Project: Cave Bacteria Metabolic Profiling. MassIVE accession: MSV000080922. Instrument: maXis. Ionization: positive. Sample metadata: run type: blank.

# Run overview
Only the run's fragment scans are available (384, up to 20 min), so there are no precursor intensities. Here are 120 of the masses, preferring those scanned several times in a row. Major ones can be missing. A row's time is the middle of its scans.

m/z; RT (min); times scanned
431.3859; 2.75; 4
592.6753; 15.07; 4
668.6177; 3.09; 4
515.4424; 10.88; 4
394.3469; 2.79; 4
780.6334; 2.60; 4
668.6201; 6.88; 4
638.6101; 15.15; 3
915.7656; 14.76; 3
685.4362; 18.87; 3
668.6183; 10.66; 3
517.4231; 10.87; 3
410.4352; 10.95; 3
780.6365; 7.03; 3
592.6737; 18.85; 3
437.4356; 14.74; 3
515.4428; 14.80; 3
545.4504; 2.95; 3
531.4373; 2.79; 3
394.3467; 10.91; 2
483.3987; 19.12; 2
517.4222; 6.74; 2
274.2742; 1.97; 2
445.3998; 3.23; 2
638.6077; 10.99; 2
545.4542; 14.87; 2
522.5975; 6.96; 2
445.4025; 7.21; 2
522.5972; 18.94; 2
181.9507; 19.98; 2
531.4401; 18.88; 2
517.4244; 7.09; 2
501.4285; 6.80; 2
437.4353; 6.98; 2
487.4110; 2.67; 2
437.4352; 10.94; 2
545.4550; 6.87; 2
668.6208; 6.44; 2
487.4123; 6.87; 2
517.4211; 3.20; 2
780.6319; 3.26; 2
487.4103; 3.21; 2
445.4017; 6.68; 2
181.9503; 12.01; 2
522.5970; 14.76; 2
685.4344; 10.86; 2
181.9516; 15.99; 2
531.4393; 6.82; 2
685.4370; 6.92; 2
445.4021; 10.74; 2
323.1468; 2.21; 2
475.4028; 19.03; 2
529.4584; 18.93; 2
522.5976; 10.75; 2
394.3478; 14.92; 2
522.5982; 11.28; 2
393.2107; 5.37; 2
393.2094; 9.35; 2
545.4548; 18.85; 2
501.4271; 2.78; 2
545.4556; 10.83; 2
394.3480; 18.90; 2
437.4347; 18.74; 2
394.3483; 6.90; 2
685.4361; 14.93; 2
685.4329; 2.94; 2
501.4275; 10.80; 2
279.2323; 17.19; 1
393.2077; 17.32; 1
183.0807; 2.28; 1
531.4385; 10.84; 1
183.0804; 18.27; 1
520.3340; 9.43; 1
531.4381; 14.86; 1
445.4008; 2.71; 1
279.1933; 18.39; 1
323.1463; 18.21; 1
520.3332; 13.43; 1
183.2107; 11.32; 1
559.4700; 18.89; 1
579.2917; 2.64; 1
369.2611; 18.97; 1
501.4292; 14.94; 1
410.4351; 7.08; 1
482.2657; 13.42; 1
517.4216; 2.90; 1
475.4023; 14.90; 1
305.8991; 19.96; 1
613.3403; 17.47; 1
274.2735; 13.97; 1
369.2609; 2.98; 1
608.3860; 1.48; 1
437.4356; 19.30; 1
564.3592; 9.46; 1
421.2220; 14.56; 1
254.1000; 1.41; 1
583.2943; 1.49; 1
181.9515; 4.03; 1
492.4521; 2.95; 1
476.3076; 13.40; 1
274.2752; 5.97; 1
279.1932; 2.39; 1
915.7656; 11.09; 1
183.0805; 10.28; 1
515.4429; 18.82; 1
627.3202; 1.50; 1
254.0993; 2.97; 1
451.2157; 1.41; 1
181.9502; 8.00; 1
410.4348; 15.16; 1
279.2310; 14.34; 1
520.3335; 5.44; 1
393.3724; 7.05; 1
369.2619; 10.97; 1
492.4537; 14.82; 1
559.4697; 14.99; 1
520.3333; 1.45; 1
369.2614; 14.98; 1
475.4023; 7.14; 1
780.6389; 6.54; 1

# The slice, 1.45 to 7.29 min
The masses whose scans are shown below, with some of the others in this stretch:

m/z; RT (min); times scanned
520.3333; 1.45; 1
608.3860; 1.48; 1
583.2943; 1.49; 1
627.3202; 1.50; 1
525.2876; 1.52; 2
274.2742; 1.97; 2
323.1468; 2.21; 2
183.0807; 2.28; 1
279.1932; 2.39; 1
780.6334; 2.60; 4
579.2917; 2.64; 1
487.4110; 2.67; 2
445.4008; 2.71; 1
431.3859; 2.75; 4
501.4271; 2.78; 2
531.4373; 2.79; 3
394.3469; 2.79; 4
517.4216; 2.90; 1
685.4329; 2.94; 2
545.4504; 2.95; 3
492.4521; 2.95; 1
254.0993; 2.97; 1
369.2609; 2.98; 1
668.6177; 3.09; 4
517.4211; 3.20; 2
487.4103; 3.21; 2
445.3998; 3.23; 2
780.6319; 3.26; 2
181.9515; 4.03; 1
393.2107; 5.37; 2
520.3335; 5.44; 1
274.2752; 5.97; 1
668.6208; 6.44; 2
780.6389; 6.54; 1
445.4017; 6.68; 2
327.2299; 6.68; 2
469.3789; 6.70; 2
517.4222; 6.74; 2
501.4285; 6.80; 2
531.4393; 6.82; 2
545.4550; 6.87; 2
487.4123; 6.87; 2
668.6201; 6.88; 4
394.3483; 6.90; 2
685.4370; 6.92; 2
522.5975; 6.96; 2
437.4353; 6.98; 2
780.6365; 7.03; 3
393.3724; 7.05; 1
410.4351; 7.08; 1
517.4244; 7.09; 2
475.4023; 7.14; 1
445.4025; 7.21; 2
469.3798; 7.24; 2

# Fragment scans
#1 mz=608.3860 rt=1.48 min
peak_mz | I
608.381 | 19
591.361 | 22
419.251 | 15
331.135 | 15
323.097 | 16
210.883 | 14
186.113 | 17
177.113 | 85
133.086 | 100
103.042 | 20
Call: HO-PEG13-OH, OCCOCCOCCOCCOCCOCCOCCOCCOCCOCCOCCOCCOCCO; C26H54O14, [M+NH4]+. No standard was run.

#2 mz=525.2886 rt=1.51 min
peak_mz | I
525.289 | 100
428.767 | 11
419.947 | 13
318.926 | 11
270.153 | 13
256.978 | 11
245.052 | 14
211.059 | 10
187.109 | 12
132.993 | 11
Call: Ion formula probably C22H46NaO12+. Another ion of the same compound would help confirm this.

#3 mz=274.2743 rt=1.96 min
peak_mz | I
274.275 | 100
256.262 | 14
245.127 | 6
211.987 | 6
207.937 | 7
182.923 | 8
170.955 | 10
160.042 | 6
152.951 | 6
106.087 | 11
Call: Ion formula probably C16H36NO2+.

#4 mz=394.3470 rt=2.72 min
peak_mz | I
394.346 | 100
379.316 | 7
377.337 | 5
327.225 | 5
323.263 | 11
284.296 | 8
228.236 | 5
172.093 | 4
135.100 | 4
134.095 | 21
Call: Ion formula probably C28H44N+. This scan alone may not settle the call.

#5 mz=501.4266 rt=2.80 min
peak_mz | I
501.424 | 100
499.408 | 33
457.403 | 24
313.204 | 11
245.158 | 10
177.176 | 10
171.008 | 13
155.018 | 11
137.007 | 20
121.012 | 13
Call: Unassigned.

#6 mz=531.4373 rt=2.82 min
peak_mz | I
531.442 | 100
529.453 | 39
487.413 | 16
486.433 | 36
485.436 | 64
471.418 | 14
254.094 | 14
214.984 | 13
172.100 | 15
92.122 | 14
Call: Losses from the precursor: CH2O2 to 485.436, C2H4O2 to 471.418.

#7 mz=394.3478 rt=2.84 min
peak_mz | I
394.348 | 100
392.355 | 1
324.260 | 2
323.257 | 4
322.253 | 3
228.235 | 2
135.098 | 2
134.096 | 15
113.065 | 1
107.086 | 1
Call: [M+H]+ of C28H43N; best candidate, uncertain: DODPA, CC(C)(C)CC(C)(C)c1ccc(Nc2ccc(C(C)(C)CC(C)(C)C)cc2)cc1. (p = 0.54).
Annotated peaks: 394.348 = C28H44N+ (precursor); 322.253 = C23H32N+ (loss of C5H12); 134.096 = C9H12N+; 107.086 = C8H11+
Possible structures for C28H43N [M+H]+ (probability): DODPA, CC(C)(C)CC(C)(C)c1ccc(Nc2ccc(C(C)(C)CC(C)(C)C)cc2)cc1, p=0.54; CCC(C)CC(C)(C)c1ccc(Nc2ccc(C(C)(C)CC(C)(C)C)cc2)cc1, p=0.05; other, p=0.41

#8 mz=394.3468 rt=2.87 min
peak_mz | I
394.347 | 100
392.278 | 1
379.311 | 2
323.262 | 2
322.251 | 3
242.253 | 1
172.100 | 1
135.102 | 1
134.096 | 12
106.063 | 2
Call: [M+H]+ of C28H43N; best candidate, uncertain: DODPA, CC(C)(C)CC(C)(C)c1ccc(Nc2ccc(C(C)(C)CC(C)(C)C)cc2)cc1. (p = 0.54).
Annotated peaks: 394.347 = C28H44N+ (precursor); 322.251 = C23H32N+ (loss of C5H12); 134.096 = C9H12N+
Possible structures for C28H43N [M+H]+ (probability): DODPA, CC(C)(C)CC(C)(C)c1ccc(Nc2ccc(C(C)(C)CC(C)(C)C)cc2)cc1, p=0.54; CCC(C)CC(C)(C)c1ccc(Nc2ccc(C(C)(C)CC(C)(C)C)cc2)cc1, p=0.06; other, p=0.40

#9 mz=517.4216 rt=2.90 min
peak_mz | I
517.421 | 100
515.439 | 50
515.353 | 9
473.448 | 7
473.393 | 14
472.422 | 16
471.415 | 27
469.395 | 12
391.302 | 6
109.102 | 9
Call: Losses from the precursor: CH2O2 to 471.415. Low-mass fragments fit 109.102 C8H13+.

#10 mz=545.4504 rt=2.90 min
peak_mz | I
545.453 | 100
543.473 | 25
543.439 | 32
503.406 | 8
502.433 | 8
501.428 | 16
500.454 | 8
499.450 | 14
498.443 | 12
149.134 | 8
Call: Losses from the precursor: C3H6 to 503.406, CH2O2 to 499.450. Low-mass fragments fit 149.134 C11H17+.

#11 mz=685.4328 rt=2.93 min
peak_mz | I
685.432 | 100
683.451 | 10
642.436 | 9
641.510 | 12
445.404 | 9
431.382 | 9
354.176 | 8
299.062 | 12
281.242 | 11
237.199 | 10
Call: Ion formula probably C42H63NaO4P+. Another ion of the same compound would help confirm this.

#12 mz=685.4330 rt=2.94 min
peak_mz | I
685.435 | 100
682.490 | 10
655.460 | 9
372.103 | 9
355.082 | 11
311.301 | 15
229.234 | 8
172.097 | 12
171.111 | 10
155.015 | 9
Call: Ion formula probably C42H63NaO4P+. Another ion of the same compound would help confirm this.

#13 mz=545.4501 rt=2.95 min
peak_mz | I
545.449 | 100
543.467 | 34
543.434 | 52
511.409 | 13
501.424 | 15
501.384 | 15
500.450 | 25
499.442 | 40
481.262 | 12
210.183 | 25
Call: Losses from the precursor: CH2O2 to 499.442.

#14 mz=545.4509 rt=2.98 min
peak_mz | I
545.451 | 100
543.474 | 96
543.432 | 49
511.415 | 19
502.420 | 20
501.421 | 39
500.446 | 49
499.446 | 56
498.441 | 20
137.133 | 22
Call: Losses from the precursor: CH2O2 to 499.446.

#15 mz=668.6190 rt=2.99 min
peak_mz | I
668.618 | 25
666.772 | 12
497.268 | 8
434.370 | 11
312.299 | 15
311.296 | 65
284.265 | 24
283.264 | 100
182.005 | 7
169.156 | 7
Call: Ion formula probably C41H82NO5+. (p = 0.54).
Annotated peaks: 668.618 = C41H82NO5+ (precursor); 311.296 = C20H39O2+; 283.264 = C18H35O2+

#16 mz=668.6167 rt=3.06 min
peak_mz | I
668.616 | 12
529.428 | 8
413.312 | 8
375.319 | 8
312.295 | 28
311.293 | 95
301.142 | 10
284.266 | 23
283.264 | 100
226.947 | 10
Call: Ion formula probably C41H82NO5+. (p = 0.57).
Annotated peaks: 668.616 = C41H82NO5+ (precursor); 311.293 = C20H39O2+; 283.264 = C18H35O2+

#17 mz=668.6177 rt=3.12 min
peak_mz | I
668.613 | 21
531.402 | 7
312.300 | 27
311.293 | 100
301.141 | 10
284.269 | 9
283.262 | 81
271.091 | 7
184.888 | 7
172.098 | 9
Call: Tentative formulas, best first: C41H82NO5+, score 0.70. The first would be C41H78O5 as [M+NH4]+. Assuming C41H82NO5+: fragments: 311.293 C20H39O2+, 283.262 C18H35O2+, 172.098 C8H14NO3+.

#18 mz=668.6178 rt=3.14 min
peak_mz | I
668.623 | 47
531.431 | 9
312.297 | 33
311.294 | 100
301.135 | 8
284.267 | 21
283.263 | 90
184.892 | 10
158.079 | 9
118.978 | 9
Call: Ion formula probably C41H82NO5+. (p = 0.57).
Annotated peaks: 668.623 = C41H82NO5+ (precursor); 311.294 = C20H39O2+; 283.263 = C18H35O2+

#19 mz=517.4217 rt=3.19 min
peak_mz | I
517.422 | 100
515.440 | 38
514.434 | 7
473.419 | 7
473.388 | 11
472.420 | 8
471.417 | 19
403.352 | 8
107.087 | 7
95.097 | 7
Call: Losses from the precursor: CH2O2 to 471.417. Low-mass fragments fit 107.087 C8H11+.

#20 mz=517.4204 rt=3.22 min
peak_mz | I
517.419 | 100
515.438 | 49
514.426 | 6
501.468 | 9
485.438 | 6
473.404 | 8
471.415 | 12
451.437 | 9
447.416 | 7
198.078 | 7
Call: Losses from the precursor: CH2O2 to 471.415.

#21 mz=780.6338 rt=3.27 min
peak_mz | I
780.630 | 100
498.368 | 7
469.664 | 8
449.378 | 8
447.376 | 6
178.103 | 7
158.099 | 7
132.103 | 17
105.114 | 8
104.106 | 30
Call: Ion formula probably C46H86NO8+.

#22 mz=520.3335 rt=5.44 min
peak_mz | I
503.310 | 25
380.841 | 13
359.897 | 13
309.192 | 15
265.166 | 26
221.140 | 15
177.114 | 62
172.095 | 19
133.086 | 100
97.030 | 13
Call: [M+NH4]+ of C22H46O12, probably undecaethylene glycol, OCCOCCOCCOCCOCCOCCOCCOCCOCCOCCOCCO. (p = 0.83).
Annotated peaks: 503.310 = C22H47O12+ (loss of NH3); 265.166 = C12H25O6+ (piece *CCOCCOCCOCCOCCOCCO); 221.140 = C10H21O5+ (piece *CCOCCOCCOCCOCCO); 177.114 = C8H17O4+ (piece *CCOCCOCCOCCO); 133.086 = C6H13O3+ (piece *CCOCCOCCO); 97.030 = C5H5O2+
Possible structures for C22H46O12 [M+NH4]+ (probability): undecaethylene glycol, OCCOCCOCCOCCOCCOCCOCCOCCOCCOCCOCCO, p=0.83; other, p=0.17

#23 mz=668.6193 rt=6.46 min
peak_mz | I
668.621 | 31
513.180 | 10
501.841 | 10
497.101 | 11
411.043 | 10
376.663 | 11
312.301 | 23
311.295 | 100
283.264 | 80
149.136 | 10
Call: Ion formula probably C41H82NO5+. (p = 0.70).
Annotated peaks: 668.621 = C41H82NO5+ (precursor); 311.295 = C20H39O2+; 283.264 = C18H35O2+

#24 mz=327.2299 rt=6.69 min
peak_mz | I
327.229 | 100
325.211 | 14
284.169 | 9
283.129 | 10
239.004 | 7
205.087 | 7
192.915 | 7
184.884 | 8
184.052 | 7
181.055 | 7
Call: Composition C20H32NaO2+; not identified further. Another ion of the same compound would help confirm this.

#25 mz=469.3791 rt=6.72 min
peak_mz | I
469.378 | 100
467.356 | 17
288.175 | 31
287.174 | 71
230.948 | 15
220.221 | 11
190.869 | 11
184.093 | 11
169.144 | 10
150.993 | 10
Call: Unknown.

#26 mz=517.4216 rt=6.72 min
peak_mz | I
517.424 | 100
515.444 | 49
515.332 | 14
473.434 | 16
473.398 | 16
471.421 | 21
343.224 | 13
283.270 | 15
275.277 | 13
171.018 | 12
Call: Losses from the precursor: CO2 to 473.434, CH2O2 to 471.421.

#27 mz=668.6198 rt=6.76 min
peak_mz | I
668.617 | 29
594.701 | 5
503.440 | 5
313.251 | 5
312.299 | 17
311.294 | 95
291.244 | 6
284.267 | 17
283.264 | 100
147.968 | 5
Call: Ion formula probably C41H82NO5+.
Annotated peaks: 668.617 = C41H82NO5+ (precursor); 313.251 = C22H33O+; 311.294 = C20H39O2+; 283.264 = C18H35O2+

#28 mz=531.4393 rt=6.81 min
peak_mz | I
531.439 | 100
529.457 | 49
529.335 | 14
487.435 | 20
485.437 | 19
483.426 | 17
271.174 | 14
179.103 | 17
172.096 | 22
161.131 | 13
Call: Losses from the precursor: CH2O2 to 485.437.

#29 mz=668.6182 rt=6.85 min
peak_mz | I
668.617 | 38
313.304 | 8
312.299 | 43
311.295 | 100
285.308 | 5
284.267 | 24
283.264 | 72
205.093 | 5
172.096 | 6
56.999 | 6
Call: Ion formula probably C41H82NO5+.
Annotated peaks: 668.617 = C41H82NO5+ (precursor); 311.295 = C20H39O2+; 283.264 = C18H35O2+; 172.096 = C8H14NO3+; 56.999 = C2HO2+

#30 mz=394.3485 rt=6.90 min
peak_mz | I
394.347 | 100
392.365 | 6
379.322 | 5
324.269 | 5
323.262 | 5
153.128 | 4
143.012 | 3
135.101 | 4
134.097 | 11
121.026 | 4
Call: Ion formula probably C28H44N+. This scan alone may not settle the call.

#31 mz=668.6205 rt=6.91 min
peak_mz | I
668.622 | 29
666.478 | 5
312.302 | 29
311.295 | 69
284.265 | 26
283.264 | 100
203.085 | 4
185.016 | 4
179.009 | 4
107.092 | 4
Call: Ion formula probably C41H82NO5+.
Annotated peaks: 668.622 = C41H82NO5+ (precursor); 311.295 = C20H39O2+; 283.264 = C18H35O2+

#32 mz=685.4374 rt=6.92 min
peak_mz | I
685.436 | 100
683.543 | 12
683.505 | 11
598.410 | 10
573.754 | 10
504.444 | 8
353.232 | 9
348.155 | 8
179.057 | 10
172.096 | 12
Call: Ion formula probably C42H63NaO4P+. Another ion of the same compound would help confirm this.

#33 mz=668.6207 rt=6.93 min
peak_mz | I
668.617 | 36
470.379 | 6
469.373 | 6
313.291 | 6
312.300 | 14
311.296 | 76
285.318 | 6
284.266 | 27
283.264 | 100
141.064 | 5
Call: Ion formula probably C41H82NO5+.
Annotated peaks: 668.617 = C41H82NO5+ (precursor); 470.379 = C27H52NO5+ (loss of C14H30); 313.291 = C23H37+; 311.296 = C20H39O2+; 285.318 = C19H41O+; 283.264 = C18H35O2+

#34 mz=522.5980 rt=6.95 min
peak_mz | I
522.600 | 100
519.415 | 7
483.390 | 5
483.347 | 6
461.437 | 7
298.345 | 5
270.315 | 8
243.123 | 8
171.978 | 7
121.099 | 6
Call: Ion formula probably C36H76N+.

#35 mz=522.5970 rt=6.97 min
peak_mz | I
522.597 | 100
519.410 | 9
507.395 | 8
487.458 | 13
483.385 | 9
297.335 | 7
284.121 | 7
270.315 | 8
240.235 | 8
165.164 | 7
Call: Ion formula probably C36H76N+.

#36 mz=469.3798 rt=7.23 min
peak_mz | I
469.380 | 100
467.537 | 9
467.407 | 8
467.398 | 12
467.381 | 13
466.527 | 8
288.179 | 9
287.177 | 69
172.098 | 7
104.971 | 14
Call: Ion formula probably C26H55NaO3P+. This scan alone may not settle the call. (p = 0.56).
Annotated peaks: 469.380 = C26H55NaO3P+ (precursor); 287.177 = C13H29NaO3P+ (loss of C13H26); 104.971 = H3NaO3P+
Possible structures for C26H55O3P [M+Na]+ (probability): ditridecyl hydrogen phosphite, CCCCCCCCCCCCCOP(O)OCCCCCCCCCCCCC, p=0.25; bis(11-methyldodecyl) hydrogen phosphite, CC(C)CCCCCCCCCCOP(O)OCCCCCCCCCCC(C)C, p=0.10; other, p=0.65

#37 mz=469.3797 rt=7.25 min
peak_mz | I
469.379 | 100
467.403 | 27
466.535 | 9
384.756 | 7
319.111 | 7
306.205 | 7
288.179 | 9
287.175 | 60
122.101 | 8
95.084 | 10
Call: Ion formula probably C26H55NaO3P+. This scan alone may not settle the call.

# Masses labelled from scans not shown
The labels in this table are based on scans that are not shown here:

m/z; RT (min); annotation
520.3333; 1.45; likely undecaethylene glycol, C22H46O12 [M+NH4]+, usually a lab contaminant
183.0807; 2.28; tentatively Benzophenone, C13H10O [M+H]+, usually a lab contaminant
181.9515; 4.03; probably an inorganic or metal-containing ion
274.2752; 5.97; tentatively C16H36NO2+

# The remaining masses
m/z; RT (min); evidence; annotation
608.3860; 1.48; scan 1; likely HO-PEG13-OH, C26H54O14 [M+NH4]+, usually a lab contaminant
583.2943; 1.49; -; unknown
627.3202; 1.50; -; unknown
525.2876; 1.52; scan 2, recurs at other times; tentatively C22H46NaO12+ (perhaps background, or a peak's tail)
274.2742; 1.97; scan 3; tentatively C16H36NO2+
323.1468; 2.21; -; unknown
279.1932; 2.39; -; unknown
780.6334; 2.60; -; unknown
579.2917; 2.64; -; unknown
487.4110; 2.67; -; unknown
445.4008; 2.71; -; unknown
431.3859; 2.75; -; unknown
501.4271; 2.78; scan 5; unknown
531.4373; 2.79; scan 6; unknown
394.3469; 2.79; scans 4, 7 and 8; tentatively DODPA, C28H43N [M+H]+, usually a lab contaminant
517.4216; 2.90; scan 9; unknown
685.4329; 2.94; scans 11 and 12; tentatively C42H63NaO4P+
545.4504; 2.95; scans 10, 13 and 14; unknown
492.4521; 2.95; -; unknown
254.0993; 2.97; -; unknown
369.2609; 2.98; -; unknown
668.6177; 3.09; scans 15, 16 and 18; tentatively C41H82NO5+
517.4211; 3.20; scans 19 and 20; unknown
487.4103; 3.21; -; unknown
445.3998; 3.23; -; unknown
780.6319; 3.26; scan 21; tentatively C46H86NO8+
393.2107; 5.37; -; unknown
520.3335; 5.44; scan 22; likely undecaethylene glycol, C22H46O12 [M+NH4]+, usually a lab contaminant
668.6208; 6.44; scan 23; tentatively C41H82NO5+
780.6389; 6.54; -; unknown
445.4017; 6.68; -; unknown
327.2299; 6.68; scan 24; probably C20H32NaO2+
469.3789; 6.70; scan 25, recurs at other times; unknown (perhaps background, or a peak's tail)
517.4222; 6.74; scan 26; unknown
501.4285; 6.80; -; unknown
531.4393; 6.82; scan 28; unknown
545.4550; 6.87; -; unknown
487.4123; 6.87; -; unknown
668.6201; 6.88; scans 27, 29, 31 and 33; tentatively C41H82NO5+
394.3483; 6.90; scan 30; tentatively C28H44N+
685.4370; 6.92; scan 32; tentatively C42H63NaO4P+
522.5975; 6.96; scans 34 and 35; tentatively C36H76N+
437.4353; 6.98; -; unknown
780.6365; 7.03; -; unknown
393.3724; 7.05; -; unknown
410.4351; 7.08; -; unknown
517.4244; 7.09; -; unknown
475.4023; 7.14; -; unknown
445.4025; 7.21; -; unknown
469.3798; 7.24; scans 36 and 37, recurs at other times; tentatively C26H55NaO3P+ (perhaps background, or a peak's tail)